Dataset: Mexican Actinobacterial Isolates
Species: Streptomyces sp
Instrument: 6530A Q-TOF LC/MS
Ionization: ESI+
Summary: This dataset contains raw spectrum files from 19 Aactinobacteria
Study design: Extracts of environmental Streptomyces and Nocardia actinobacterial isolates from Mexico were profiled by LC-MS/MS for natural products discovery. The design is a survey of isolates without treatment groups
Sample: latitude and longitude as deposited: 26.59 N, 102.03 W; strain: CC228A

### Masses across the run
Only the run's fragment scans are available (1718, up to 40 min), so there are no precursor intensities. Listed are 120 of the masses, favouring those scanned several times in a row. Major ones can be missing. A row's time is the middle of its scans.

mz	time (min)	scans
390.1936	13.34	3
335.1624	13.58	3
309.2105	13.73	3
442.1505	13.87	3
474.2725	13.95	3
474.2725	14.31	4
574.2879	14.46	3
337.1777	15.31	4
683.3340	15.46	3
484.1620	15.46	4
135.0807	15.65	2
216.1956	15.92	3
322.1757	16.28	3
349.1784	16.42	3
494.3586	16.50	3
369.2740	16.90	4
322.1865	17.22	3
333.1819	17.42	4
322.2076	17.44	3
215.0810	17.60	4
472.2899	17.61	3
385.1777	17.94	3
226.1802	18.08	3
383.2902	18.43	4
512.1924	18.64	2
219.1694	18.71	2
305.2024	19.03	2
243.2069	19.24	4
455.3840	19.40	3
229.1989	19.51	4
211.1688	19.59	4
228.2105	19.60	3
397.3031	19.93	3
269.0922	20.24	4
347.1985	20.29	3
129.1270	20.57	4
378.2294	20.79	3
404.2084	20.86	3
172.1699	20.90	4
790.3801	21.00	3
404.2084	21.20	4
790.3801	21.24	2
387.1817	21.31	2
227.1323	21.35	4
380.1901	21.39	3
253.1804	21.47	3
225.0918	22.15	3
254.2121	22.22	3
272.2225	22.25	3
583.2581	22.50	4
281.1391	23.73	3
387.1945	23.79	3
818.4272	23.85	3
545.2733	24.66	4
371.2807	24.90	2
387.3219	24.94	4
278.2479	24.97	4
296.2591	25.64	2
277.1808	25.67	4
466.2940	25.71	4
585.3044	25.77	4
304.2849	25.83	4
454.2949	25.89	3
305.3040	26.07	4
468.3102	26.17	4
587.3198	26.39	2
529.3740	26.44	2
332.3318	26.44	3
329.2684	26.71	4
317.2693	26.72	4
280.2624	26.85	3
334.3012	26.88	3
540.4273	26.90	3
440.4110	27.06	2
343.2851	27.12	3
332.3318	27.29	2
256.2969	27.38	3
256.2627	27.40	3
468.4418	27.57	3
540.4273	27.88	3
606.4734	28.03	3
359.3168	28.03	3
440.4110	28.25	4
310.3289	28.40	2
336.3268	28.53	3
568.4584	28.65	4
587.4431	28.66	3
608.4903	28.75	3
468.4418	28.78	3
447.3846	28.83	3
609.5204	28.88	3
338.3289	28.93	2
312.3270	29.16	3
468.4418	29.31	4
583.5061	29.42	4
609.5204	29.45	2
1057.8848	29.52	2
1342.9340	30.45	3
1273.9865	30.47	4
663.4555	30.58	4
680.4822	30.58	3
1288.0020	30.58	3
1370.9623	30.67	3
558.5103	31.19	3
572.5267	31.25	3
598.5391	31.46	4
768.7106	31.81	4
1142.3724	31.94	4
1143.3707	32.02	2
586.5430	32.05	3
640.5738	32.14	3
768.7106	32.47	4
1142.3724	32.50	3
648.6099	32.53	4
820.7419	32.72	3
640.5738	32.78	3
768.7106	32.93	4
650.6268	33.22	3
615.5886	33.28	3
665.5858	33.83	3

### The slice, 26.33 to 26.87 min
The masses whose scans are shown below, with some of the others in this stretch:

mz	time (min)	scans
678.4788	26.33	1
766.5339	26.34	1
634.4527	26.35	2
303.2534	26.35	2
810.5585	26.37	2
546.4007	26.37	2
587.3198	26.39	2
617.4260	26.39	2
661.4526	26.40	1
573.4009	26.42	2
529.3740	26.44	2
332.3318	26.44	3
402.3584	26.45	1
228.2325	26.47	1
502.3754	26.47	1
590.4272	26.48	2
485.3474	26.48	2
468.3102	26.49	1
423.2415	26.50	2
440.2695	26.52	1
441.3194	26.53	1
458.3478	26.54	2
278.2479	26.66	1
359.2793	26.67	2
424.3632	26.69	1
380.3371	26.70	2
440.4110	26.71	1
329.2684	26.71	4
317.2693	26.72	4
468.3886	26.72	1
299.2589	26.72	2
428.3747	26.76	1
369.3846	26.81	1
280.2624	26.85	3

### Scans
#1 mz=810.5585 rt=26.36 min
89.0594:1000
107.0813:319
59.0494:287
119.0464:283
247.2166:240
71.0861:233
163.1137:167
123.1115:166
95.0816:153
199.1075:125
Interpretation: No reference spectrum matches. No confident formula. By mass alone: 89.0594 C4H9O2+, 71.0861 C5H11+, 59.0494 C3H7O+.

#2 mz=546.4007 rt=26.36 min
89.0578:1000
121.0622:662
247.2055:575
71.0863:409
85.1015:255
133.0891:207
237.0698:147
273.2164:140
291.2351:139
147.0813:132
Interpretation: Ion formula C29H56NO8+; adduct and structure open.

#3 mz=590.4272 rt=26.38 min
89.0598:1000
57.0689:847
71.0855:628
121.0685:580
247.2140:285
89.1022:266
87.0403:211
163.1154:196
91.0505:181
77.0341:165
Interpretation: Best ion formula, uncertain: C31H60NO9+.
Fragment ions: 71.0855 C5H11+ | 57.0689 C4H9+

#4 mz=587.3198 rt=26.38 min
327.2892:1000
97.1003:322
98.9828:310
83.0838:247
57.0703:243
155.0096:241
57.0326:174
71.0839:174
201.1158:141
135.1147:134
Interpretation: Probably LPI 17:0, C26H51O12P, as [M+H]+.
Fragment ions: 327.2892 C20H39O3+ | 155.0096 C3H8O5P+ | 98.9828 H4O4P+ | 97.1003 C7H13+ | 83.0838 C6H11+ | 71.0839 C5H11+ | 57.0703 C4H9+ | 57.0326 C3H5O+

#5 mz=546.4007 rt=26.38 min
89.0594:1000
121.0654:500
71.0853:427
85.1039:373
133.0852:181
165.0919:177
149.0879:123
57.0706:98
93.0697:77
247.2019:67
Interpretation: [M+NH4]+ of C29H52O8; best candidate, uncertain: CCCCCCCCCc1ccc(OCCOCCOCCOCCOCCOCCOCCO)cc1. Likely class: Phenol ethers.
Ranked candidates for C29H52O8 [M+NH4]+: CCCCCCCCCc1ccc(OCCOCCOCCOCCOCCOCCOCCO)cc1: 0.52 | CCCCCCC(C)(C)c1ccc(OCCOCCOCCOCCOCCOCCOCCO)cc1: 0.09 | CCC(C)CCC(CC)c1ccc(OCCOCCOCCOCCOCCOCCOCCO)cc1: 0.04 | not listed: 0.35
Fragment ions: 165.0919 C10H13O2+ | 121.0654 C8H9O+ | 93.0697 C7H9+ | 71.0853 C5H11+ | 57.0706 C4H9+

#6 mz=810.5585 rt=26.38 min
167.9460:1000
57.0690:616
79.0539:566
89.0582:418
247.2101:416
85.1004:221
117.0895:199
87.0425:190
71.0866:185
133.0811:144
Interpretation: Best ion formula, uncertain: C41H80NO14+.
Ranked candidates for C41H76O14 [M+NH4]+: CCCCCCCCCc1ccc(OCCOCCOCCOCCOCCOCCOCCOCCOCCOCCOCCOCCOCCO)cc1: 0.35 | not listed: 0.65
Fragment ions: 117.0895 C6H13O2+ | 89.0582 C4H9O2+ | 87.0425 C4H7O2+ | 85.1004 C6H13+ | 79.0539 C6H7+ | 71.0866 C5H11+ | 57.0690 C4H9+

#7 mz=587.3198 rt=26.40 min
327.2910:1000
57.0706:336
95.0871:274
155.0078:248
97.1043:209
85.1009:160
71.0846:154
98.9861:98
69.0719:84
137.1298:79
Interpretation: Probably LPI 17:0, C26H51O12P, as [M+H]+.
Fragment ions: 327.2910 C20H39O3+ | 98.9861 H4O4P+ | 95.0871 C7H11+ | 85.1009 C6H13+ | 71.0846 C5H11+ | 57.0706 C4H9+

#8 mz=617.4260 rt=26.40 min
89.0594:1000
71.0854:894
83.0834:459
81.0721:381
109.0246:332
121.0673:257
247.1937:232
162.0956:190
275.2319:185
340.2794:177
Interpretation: Ion formula C33H61O10+; adduct and structure open. This ion alone may not settle the call. Much of the strong signal is not assigned to this ion.

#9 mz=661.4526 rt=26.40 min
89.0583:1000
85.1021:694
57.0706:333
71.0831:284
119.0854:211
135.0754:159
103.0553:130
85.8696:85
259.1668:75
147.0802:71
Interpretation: Ion formula C35H65O11+; adduct and structure open. This ion alone may not settle the call.
Fragment ions: 259.1668 C17H23O2+ | 147.0802 C10H11O+ | 119.0854 C9H11+ | 103.0553 C8H7+ | 89.0583 C4H9O2+ | 85.1021 C6H13+ | 57.0706 C4H9+

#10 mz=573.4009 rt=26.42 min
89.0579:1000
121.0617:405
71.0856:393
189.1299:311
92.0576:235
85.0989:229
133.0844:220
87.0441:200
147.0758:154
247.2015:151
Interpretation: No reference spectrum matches. No confident formula. By mass alone: 87.0441 C4H7O2+, 71.0856 C5H11+.

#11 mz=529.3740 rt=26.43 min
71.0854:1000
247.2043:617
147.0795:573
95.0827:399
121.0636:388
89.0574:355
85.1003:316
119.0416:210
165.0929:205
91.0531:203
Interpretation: Comes out with scan 5, and together they fit one molecule, C29H52O8, as [M+NH4]+ there and [M+H]+ here. So this ion is probably C29H53O8+.
Fragment ions: 247.2043 C17H27O+ | 165.0929 C10H13O2+ | 147.0795 C10H11O+ | 121.0636 C8H9O+ | 91.0531 C7H7+ | 85.1003 C6H13+ | 71.0854 C5H11+

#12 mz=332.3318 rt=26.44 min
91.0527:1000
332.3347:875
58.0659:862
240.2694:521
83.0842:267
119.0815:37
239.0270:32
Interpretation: [M]+ of C23H42N: Benzyl-dimethyl-tetradecylammonium, CCCCCCCCCCCCCC[N+](C)(C)Cc1ccccc1, or an isomer much like it. Likely class: Benzene and substituted derivatives.
Ranked candidates for C23H42N [M]+: Benzyl-dimethyl-tetradecylammonium, CCCCCCCCCCCCCC[N+](C)(C)Cc1ccccc1: 0.47 | not listed: 0.53
Fragment ions: 332.3347 C23H42N+ (precursor) | 240.2694 C16H34N+ loss of C7H8 | 91.0527 C7H7+ | 83.0842 C6H11+ | 58.0659 C3H8N+

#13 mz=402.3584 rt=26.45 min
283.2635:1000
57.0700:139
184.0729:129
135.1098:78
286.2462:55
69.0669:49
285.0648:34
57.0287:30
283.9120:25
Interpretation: Ion formula C23H48NO4+; adduct and structure open.
Ranked candidates for C23H48NO4 [M]+: 2-hexadecanoyloxyethyl-bis(2-hydroxyethyl)-methylazanium, CCCCCCCCCCCCCCCC(=O)OCC[N+](C)(CCO)CCO: 0.20 | not listed: 0.80
Fragment ions: 283.2635 C18H35O2+ | 57.0700 C4H9+

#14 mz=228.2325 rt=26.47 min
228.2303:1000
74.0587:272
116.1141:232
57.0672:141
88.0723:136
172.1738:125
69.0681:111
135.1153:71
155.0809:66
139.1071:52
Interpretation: Tentatively Tetradecanamide, CCCCCCCCCCCCCC(N)=O or a related isomer (C14H29NO, [M+H]+).

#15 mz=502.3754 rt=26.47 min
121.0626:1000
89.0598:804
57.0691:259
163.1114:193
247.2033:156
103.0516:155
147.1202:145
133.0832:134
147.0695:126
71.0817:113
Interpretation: Best ion formula, uncertain: C27H52NO7+. Much of the strong signal is not assigned to this ion.

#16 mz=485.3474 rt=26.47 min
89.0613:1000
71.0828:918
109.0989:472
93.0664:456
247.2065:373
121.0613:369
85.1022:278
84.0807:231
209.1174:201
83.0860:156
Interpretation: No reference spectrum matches. No confident formula. By mass alone: 89.0613 C4H9O2+, 85.1022 C6H13+, 84.0807 C5H10N+, 83.0860 C6H11+.

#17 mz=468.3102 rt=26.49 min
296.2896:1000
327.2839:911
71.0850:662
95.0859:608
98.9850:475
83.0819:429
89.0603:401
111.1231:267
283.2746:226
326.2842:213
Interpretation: Ion formula C22H47NO7P+; adduct and structure open. Likely class: Glycerophospholipids.
Fragment ions: 98.9850 H4O4P+ | 95.0859 C7H11+ | 89.0603 C4H9O2+ | 71.0850 C5H11+

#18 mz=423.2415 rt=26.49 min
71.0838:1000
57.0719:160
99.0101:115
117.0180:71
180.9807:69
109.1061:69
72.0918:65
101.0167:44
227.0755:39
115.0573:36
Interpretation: [M+H]+ of C20H38O7S; best candidate, uncertain: Docusate, CCCCC(CC)COC(=O)CC(C(=O)OCC(CC)CCCC)S(=O)(=O)O. Likely class: Fatty Acyls.
Ranked candidates for C20H38O7S [M+H]+: Docusate, CCCCC(CC)COC(=O)CC(C(=O)OCC(CC)CCCC)S(=O)(=O)O: 0.54 | 1,4-dioctoxy-1,4-dioxobutane-2-sulfonic acid, CCCCCCCCOC(=O)CC(C(=O)OCCCCCCCC)S(=O)(=O)O: 0.06 | 1,4-bis(2,2-dimethylhexoxy)-1,4-dioxobutane-2-sulfonic acid, CCCCC(C)(C)COC(=O)CC(C(=O)OCC(C)(C)CCCC)S(=O)(=O)O: 0.04 | 1,4-di(octan-2-yloxy)-1,4-dioxobutane-2-sulfonic acid, CCCCCCC(C)OC(=O)CC(C(=O)OC(C)CCCCCC)S(=O)(=O)O: 0.04 | CC(COC(=O)CC(C(=O)OCC(C)CC(C)(C)C)S(=O)(=O)O)CC(C)(C)C: 0.04 | not listed: 0.28
Fragment ions: 180.9807 C4H5O6S+ | 117.0180 C4H5O4+ | 71.0838 C5H11+

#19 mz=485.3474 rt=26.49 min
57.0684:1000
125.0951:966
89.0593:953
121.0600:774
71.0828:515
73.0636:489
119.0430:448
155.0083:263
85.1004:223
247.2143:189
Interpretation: Best ion formula, uncertain: C27H49O7+. This ion alone may not settle the call.
Fragment ions: 125.0951 C8H13O+ | 85.1004 C6H13+ | 73.0636 C4H9O+ | 57.0684 C4H9+

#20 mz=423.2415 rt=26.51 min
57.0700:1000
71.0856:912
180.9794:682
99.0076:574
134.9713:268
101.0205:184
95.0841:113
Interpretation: Tentatively Docusate, CCCCC(CC)COC(=O)CC(C(=O)OCC(CC)CCCC)S(=O)(=O)O or a related isomer (C20H38O7S, [M+H]+). Likely class: Fatty Acyls.
Ranked candidates for C20H38O7S [M+H]+: Docusate, CCCCC(CC)COC(=O)CC(C(=O)OCC(CC)CCCC)S(=O)(=O)O: 0.46 | 1,4-dioctoxy-1,4-dioxobutane-2-sulfonic acid, CCCCCCCCOC(=O)CC(C(=O)OCCCCCCCC)S(=O)(=O)O: 0.09 | 3,4-bis(2-ethylhexoxy)-1,4-dioxobutane-1-sulfonic acid, CCCCC(CC)COC(=O)C(CC(=O)S(=O)(=O)O)OCC(CC)CCCC: 0.06 | 1,4-di(octan-3-yloxy)-1,4-dioxobutane-2-sulfonic acid, CCCCCC(CC)OC(=O)CC(C(=O)OC(CC)CCCCC)S(=O)(=O)O: 0.04 | 1,4-bis(6-methylheptoxy)-1,4-dioxobutane-2-sulfonic acid, CC(C)CCCCCOC(=O)CC(C(=O)OCCCCCC(C)C)S(=O)(=O)O: 0.03 | not listed: 0.32
Fragment ions: 180.9794 C4H5O6S+ | 99.0076 C4H3O3+ | 95.0841 C7H11+ | 71.0856 C5H11+ | 57.0700 C4H9+

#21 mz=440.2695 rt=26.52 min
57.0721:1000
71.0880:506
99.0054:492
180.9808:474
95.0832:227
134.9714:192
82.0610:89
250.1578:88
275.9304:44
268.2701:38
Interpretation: Comes out with scan 18, and together they fit one molecule, C20H38O7S, as [M+H]+ there and [M+NH4]+ here. The ion is then C20H42NO7S+.

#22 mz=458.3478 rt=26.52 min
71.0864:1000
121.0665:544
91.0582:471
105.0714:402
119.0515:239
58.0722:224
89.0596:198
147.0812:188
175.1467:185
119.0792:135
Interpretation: Best ion formula, uncertain: C25H48NO6+. This scan alone may not settle the call.
Ranked candidates for C25H44O6 [M+NH4]+: CCCCCCCCCc1ccc(OCCOCCOCCOCCOCCO)cc1: 0.23 | CCCCCCCCCc1ccccc1OCCOCCOCCOCCOCCO: 0.05 | CCCCCCC(C)(C)c1ccc(OCCOCCOCCOCCOCCO)cc1: 0.03 | not listed: 0.69
Fragment ions: 175.1467 C13H19+ | 147.0812 C10H11O+ | 121.0665 C8H9O+ | 105.0714 C8H9+ | 71.0864 C5H11+

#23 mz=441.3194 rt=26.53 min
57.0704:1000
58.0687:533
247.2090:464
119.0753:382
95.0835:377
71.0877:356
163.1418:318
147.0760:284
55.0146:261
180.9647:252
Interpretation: Best ion formula, uncertain: C25H45O6+. This ion alone may not settle the call. Much of the strong signal is not assigned to this ion.

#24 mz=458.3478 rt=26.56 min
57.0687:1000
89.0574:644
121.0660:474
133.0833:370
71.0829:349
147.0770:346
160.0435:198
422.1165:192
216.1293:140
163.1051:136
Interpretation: Best ion formula, uncertain: C25H48NO6+. Much of the strong signal is not assigned to this ion.

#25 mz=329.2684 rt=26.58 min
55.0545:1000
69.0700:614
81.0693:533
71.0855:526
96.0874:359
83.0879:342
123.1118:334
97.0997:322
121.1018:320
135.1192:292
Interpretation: Ion C19H37O4+, likely [M+H]+ of C19H36O4; structure open.
Fragment ions: 121.1018 C9H13+ | 97.0997 C7H13+ | 81.0693 C6H9+ | 71.0855 C5H11+ | 69.0700 C5H9+ | 55.0545 C4H7+

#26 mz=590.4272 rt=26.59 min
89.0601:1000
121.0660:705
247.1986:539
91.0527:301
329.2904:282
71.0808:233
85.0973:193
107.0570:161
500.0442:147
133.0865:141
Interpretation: Best ion formula, uncertain: C31H60NO9+.
Fragment ions: 121.0660 C8H9O+ | 91.0527 C7H7+

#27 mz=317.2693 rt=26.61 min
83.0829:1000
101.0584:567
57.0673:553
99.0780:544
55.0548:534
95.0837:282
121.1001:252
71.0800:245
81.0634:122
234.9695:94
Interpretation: Best ion formula, uncertain: C18H37O4+. Much of the strong signal is not assigned to this ion.

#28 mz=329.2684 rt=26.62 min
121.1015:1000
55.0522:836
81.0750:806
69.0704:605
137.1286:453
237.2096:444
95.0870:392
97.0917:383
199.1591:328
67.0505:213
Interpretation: Ion C19H37O4+, likely [M+H]+ of C19H36O4; structure open. Much of the strong signal is not assigned to this ion.

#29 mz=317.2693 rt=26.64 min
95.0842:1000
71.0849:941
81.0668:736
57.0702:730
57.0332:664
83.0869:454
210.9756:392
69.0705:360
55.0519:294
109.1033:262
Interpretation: Best ion formula, uncertain: C18H37O4+. This ion alone may not settle the call.
Fragment ions: 95.0842 C7H11+ | 83.0869 C6H11+ | 71.0849 C5H11+ | 69.0705 C5H9+ | 57.0702 C4H9+ | 57.0332 C3H5O+

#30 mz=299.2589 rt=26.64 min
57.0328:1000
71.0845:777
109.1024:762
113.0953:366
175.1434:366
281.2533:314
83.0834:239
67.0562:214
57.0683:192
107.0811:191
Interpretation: Ion C18H35O3+, likely [M+H]+ of C18H34O3; structure open.
Fragment ions: 113.0953 C7H13O+ | 109.1024 C8H13+ | 71.0845 C5H11+ | 67.0562 C5H7+ | 57.0683 C4H9+ | 57.0328 C3H5O+

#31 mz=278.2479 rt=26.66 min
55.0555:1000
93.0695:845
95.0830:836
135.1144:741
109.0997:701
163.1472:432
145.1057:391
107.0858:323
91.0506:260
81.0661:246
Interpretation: Best ion formula, uncertain: C18H32NO+.
Fragment ions: 163.1472 C12H19+ | 109.0997 C8H13+ | 107.0858 C8H11+ | 93.0695 C7H9+ | 55.0555 C4H7+

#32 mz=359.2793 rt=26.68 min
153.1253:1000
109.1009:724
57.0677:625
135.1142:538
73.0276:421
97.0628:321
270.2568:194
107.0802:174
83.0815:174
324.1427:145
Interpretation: Best ion formula, uncertain: C20H39O5+. Much of the strong signal is not assigned to this ion.

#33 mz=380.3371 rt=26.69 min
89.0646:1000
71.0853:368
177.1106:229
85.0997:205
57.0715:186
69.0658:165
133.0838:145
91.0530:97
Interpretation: Ion formula C20H46NO5+; adduct and structure open. Much of the strong signal is not assigned to this ion.

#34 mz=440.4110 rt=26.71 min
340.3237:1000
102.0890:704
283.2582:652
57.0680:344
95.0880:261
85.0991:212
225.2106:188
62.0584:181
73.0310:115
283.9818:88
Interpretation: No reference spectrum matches. No confident formula. By mass alone: 62.0584 C2H8NO+, 57.0680 C4H9+.

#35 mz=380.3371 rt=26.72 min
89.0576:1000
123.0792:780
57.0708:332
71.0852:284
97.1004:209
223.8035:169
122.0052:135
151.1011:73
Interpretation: Best ion formula, uncertain: C20H46NO5+.
Fragment ions: 123.0792 C8H11O+ | 97.1004 C7H13+ | 71.0852 C5H11+ | 57.0708 C4H9+

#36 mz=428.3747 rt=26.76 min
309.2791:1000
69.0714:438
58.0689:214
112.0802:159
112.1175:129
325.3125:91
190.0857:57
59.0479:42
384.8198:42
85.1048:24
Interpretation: Best ion formula, uncertain: C25H50NO4+.
Ranked candidates: CCCCCCCCC=CCCCCCCCC(=O)OCC[N+](C)(C)CC(O)CO as [M]+: 0.15 | CCCCCCCCC=CCCCCCCCC(=O)OCC[N+](C)(CCO)CCO as [M]+: 0.10 | 1-O-decyl 10-O-(3-methylbut-2-enyl) decanedioate, CCCCCCCCCCOC(=O)CCCCCCCCC(=O)OCC=C(C)C as [M+NH4]+: 0.05 | not listed: 0.70
Fragment ions: 325.3125 C21H41O2+ | 309.2791 C20H37O2+ | 69.0714 C5H9+ | 59.0479 C3H7O+

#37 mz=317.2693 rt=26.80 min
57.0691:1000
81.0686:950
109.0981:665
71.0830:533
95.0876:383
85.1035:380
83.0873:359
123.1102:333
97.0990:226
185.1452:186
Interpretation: Best ion formula, uncertain: C18H37O4+. This ion alone may not settle the call. Much of the strong signal is not assigned to this ion.

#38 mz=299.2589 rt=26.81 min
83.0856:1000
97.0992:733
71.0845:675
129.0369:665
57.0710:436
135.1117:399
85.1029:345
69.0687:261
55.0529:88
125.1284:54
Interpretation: [M+H]+ of C18H34O3; best candidate, uncertain: FA 18:1+1O, CCCCCCCCC1OC1CCCCCCCC(=O)O.
Ranked candidates for C18H34O3 [M+H]+: FA 18:1+1O, CCCCCCCCC1OC1CCCCCCCC(=O)O: 0.53 | not listed: 0.47
Fragment ions: 85.1029 C6H13+ | 83.0856 C6H11+ | 71.0845 C5H11+ | 69.0687 C5H9+ | 57.0710 C4H9+ | 55.0529 C4H7+

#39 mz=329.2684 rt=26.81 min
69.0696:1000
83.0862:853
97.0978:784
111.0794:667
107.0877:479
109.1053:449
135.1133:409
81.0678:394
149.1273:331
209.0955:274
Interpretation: A weak lead: MG 16:1, C19H36O4, [M+H]+. Much of the strong signal is not assigned to this ion.

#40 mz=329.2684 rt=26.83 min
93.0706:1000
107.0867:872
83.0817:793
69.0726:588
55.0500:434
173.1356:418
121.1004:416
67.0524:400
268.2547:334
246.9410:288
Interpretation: Probably MG 16:1, C19H36O4, as [M+H]+. Much of the strong signal is not assigned to this ion.

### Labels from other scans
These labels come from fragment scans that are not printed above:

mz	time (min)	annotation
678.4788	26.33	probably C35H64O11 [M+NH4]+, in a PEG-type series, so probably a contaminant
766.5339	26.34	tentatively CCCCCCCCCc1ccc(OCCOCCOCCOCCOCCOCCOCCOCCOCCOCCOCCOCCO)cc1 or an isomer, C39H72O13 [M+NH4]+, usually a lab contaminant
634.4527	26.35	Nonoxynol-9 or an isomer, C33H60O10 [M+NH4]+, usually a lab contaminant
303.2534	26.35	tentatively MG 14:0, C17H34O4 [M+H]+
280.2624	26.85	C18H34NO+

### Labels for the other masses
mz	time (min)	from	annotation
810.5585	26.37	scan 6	tentatively C41H80NO14+, in a PEG-type series, so probably a contaminant
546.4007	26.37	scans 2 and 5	tentatively CCCCCCCCCc1ccc(OCCOCCOCCOCCOCCOCCOCCO)cc1, C29H52O8 [M+NH4]+, usually a lab contaminant
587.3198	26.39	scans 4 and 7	likely LPI 17:0, C26H51O12P [M+H]+
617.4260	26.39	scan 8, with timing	probably [M+H]+ of the molecule that gives 634.4527 (Nonoxynol-9 or an isomer), usually a lab contaminant
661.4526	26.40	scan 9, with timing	probably [M+H]+ of the molecule that gives 678.4788 (C35H64O11), in a PEG-type series, so probably a contaminant
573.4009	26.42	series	probably an ethoxylated polymer, in a series with steps of C2H4O
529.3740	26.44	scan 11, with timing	probably [M+H]+ of the molecule that gives 546.4007 (tentatively CCCCCCCCCc1ccc(OCCOCCOCCOCCOCCOCCOCCO)cc1), usually a lab contaminant
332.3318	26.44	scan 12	Benzyl-dimethyl-tetradecylammonium or an isomer, C23H42N [M]+, usually a lab contaminant
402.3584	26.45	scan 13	C23H48NO4+
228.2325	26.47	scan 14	tentatively Tetradecanamide or an isomer, C14H29NO [M+H]+, usually a lab contaminant
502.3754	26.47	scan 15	tentatively C27H52NO7+ (the spectrum may be mixed), in a PEG-type series, so probably a contaminant
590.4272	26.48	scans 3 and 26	tentatively C31H60NO9+, in a PEG-type series, so probably a contaminant
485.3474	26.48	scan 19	tentatively C27H49O7+, in a PEG-type series, so probably a contaminant
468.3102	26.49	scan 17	C22H47NO7P+
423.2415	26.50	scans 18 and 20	tentatively Docusate, C20H38O7S [M+H]+, usually a lab contaminant
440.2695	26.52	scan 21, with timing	probably [M+NH4]+ of the molecule that gives 423.2415 (tentatively Docusate), usually a lab contaminant
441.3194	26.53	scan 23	tentatively C25H45O6+ (the spectrum may be mixed), in a PEG-type series, so probably a contaminant
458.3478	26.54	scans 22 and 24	tentatively C25H48NO6+, in a PEG-type series, so probably a contaminant
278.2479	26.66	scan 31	tentatively C18H32NO+
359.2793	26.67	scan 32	tentatively C20H39O5+ (the spectrum may be mixed)
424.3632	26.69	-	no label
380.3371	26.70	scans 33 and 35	probably C20H46NO5+ (the spectrum may be mixed)
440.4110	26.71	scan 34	no label
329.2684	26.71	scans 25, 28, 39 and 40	likely MG 16:1, C19H36O4 [M+H]+ (the spectrum may be mixed)
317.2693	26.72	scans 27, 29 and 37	tentatively C18H37O4+ (the spectrum may be mixed)
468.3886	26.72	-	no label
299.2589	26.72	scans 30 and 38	tentatively FA 18:1+1O, C18H34O3 [M+H]+
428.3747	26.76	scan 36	tentatively C25H50NO4+
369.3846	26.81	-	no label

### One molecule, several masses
- At 26.33 min, 2 masses probably come from one molecule, C35H64O11, in a PEG-type series, so probably a contaminant: 678.4788 [M+NH4]+ and 661.4526 [M+H]+.
- At 26.35 min, 2 masses probably come from one molecule, Nonoxynol-9 or an isomer (C33H60O10), usually a lab contaminant: 634.4527 [M+NH4]+ and 617.4260 [M+H]+.
- At 26.37 min, 2 masses probably come from one molecule, tentatively CCCCCCCCCc1ccc(OCCOCCOCCOCCOCCOCCOCCO)cc1 (C29H52O8), usually a lab contaminant: 546.4007 [M+NH4]+ and 529.3740 [M+H]+.
- At 26.50 min, 2 masses probably come from one molecule, tentatively Docusate (C20H38O7S), usually a lab contaminant: 423.2415 [M+H]+ and 440.2695 [M+NH4]+.